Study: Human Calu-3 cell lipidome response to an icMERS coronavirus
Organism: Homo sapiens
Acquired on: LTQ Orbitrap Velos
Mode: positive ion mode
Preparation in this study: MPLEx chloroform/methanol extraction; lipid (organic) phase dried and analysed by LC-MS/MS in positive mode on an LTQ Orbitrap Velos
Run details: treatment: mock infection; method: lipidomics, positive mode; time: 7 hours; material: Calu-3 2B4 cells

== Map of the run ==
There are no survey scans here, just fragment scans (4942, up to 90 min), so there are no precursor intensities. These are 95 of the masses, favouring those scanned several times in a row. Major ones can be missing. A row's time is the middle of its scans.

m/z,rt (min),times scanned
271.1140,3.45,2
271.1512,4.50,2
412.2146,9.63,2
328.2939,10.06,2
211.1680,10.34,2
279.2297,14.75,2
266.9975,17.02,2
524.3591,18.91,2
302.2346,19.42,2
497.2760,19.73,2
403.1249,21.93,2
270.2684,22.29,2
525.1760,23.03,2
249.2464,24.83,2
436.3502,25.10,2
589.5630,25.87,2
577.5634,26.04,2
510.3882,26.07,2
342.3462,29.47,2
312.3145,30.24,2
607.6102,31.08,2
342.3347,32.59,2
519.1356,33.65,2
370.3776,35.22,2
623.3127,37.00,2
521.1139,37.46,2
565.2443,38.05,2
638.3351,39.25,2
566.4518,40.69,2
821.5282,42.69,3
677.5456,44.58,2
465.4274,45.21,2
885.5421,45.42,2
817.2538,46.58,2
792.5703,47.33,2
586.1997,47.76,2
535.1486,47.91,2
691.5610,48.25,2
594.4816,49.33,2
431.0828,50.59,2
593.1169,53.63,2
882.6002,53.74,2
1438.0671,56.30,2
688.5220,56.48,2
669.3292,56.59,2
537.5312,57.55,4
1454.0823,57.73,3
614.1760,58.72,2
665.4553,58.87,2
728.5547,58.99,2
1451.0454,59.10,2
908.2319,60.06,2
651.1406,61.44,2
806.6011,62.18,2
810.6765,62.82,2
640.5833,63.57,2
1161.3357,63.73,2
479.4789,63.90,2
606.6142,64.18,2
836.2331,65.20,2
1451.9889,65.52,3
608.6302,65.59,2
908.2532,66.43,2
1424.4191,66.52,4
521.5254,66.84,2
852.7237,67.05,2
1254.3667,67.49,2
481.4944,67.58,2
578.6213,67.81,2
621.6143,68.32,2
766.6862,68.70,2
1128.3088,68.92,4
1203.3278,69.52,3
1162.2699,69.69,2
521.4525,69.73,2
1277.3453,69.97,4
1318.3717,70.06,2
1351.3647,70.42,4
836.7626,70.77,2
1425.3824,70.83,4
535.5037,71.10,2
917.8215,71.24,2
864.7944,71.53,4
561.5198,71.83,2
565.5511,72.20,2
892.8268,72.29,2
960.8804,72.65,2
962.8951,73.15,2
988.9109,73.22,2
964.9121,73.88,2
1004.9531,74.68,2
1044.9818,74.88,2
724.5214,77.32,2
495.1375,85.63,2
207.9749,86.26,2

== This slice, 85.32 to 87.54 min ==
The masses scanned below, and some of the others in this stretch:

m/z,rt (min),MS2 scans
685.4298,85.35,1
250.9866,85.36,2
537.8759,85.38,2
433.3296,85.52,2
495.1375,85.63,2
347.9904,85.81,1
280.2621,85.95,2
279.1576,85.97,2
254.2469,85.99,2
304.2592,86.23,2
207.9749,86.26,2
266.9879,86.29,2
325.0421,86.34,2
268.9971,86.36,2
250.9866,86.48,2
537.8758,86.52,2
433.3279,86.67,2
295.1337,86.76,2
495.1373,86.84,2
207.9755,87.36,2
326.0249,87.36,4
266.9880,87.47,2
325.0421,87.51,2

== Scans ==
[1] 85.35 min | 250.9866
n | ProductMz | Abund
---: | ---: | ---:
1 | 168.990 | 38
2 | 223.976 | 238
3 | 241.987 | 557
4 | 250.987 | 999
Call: Likely inorganic or metal-containing ion. (p = 0.80)

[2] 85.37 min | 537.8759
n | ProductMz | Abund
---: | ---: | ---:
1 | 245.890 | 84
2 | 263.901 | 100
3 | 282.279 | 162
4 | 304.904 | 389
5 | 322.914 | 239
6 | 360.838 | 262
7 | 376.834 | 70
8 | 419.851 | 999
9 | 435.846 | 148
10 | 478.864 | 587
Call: Likely inorganic or metal-containing ion. (p = 0.80)

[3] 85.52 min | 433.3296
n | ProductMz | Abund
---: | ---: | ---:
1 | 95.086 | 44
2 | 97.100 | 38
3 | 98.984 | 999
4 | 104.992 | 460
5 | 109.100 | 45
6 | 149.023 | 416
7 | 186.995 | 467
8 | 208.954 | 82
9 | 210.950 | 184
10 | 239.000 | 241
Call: Best ion formula, uncertain: C27H45O4+. A better scan would help confirm this. Some main peaks are unassigned, so the spectrum may be mixed.

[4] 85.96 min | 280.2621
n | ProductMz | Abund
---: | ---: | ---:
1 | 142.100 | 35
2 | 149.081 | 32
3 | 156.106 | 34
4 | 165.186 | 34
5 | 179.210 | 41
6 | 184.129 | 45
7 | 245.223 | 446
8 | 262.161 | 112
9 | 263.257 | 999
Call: The ion is C18H34NO+. A better scan would help confirm this. Some main peaks are unassigned, so the spectrum may be mixed.

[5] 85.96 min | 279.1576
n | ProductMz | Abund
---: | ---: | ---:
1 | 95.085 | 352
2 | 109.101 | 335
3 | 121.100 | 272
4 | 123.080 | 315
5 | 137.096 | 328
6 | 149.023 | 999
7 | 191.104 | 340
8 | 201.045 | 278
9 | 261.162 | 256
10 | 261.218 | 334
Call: C16H23O4+; most likely C16H22O4 as [M+H]+. No structure assigned. (p = 0.75).
Peaks:
95.085 C7H11+ loss of C9H12O4
109.101 C8H13+ loss of C8H10O4
121.100 C9H13+ loss of C7H10O4
123.080 C8H11O+ loss of C8H12O3
137.096 C9H13O+ loss of C7H10O3
149.023 C8H5O3+ loss of C8H18O

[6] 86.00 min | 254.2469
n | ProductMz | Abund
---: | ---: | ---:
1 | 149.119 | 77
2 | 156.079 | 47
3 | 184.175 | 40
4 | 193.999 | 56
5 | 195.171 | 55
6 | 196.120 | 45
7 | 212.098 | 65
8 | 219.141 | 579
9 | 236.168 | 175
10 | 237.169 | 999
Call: The ion is C16H32NO+. A better scan would help confirm this. Some main peaks are unassigned, so the spectrum may be mixed.

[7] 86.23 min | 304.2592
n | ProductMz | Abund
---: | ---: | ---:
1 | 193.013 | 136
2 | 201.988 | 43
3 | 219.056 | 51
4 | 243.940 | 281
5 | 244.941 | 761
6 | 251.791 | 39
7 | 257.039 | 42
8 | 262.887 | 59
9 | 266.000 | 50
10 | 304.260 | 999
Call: Best ion formula, uncertain: C18H35NNaO+. Another ion of the same compound would help confirm this.

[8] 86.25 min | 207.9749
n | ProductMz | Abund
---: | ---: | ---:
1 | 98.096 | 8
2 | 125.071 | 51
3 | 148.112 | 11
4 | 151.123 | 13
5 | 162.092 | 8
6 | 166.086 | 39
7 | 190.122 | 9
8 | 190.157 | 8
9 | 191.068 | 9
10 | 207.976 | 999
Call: Unassigned.

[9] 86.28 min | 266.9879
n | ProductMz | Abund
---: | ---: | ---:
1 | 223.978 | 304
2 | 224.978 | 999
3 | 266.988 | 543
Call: Likely inorganic or metal-containing ion. (p = 0.80)

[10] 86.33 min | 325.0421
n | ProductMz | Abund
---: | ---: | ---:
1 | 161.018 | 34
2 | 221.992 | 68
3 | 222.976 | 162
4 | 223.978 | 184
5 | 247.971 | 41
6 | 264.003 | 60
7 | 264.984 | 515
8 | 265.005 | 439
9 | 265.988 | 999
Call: Probably not a sample metabolite as such: calcium adduct ion, CaC16H15NO2S+. (p = 0.63)

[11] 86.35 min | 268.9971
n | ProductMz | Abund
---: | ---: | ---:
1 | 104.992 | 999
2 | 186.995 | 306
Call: Probably not a sample metabolite as such: salt cluster ion, C6H9O6Na4+. (p = 0.97)

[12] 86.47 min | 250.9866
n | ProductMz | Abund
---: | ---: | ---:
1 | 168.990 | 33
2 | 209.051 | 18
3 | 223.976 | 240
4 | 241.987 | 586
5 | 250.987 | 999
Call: Likely inorganic or metal-containing ion. (p = 0.80)

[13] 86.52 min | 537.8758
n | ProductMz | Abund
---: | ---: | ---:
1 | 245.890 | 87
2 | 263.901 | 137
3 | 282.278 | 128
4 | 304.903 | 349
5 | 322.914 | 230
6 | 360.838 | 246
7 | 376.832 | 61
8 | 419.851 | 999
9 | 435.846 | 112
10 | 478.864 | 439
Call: Likely inorganic or metal-containing ion. (p = 0.80)

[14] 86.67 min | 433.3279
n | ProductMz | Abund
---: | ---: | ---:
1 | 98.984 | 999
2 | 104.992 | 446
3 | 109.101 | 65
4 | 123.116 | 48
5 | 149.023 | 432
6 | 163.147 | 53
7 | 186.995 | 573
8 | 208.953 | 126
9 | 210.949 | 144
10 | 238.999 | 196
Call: Best ion formula, uncertain: C27H45O4+. A better scan would help confirm this. Some main peaks are unassigned, so the spectrum may be mixed.

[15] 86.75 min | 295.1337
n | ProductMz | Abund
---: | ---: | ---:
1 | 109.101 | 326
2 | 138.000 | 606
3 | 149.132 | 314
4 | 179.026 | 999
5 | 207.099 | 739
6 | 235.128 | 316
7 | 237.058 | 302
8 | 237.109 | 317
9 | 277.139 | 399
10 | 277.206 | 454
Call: Low-mass fragments fit 109.101 C8H13+.

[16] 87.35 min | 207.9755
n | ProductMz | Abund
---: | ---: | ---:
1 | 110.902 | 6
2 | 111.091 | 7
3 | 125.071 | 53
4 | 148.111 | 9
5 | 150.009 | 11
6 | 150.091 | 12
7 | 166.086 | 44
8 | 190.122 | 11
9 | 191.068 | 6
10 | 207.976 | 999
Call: No confident match or formula.

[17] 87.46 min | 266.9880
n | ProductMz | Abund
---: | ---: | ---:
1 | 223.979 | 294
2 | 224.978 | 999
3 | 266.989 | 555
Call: Likely inorganic or metal-containing ion. (p = 0.80)

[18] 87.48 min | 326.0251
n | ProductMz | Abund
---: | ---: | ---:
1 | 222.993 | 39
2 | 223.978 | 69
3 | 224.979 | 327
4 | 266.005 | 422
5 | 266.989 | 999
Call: Candidate ion formulas, none certain: C14H7F3NO5+ 0.31. Losses from the precursor: C2H4O2 to 266.005.

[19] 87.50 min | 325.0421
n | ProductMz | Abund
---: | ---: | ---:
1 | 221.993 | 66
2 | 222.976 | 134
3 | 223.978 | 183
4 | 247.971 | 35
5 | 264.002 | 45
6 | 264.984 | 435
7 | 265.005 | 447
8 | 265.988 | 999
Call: Probably not a sample metabolite as such: calcium adduct ion, CaC16H15NO2S+. (p = 0.63)

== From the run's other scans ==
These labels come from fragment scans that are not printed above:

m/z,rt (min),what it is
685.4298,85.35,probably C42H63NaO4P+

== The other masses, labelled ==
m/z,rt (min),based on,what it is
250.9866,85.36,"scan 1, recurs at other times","probably an inorganic or metal-containing ion (perhaps background, or a peak's tail)"
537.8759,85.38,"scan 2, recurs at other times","probably an inorganic or metal-containing ion (perhaps background, or a peak's tail)"
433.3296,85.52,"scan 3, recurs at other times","tentatively C27H45O4+ (the spectrum may be mixed) (perhaps background, or a peak's tail)"
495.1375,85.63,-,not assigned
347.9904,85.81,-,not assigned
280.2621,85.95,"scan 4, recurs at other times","probably C18H34NO+ (the spectrum may be mixed) (perhaps background, or a peak's tail)"
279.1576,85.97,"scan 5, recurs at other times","probably C16H22O4 [M+H]+ (perhaps background, or a peak's tail)"
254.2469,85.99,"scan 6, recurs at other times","probably C16H32NO+ (the spectrum may be mixed) (perhaps background, or a peak's tail)"
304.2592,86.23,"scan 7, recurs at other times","tentatively C18H35NNaO+ (perhaps background, or a peak's tail)"
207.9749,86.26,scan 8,not assigned
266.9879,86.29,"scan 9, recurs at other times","probably an inorganic or metal-containing ion (perhaps background, or a peak's tail)"
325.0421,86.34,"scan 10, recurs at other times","probably a calcium adduct ion (perhaps background, or a peak's tail)"
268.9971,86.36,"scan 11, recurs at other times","probably a salt cluster ion (perhaps background, or a peak's tail)"
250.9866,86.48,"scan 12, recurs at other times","probably an inorganic or metal-containing ion (perhaps background, or a peak's tail)"
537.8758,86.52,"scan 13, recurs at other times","probably an inorganic or metal-containing ion (perhaps background, or a peak's tail)"
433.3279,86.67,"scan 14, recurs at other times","tentatively C27H45O4+ (the spectrum may be mixed) (perhaps background, or a peak's tail)"
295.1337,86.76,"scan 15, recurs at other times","not assigned (perhaps background, or a peak's tail)"
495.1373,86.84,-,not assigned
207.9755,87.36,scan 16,not assigned
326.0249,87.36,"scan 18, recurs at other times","not assigned (perhaps background, or a peak's tail)"
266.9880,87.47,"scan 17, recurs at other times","probably an inorganic or metal-containing ion (perhaps background, or a peak's tail)"
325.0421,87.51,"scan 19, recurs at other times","probably a calcium adduct ion (perhaps background, or a peak's tail)"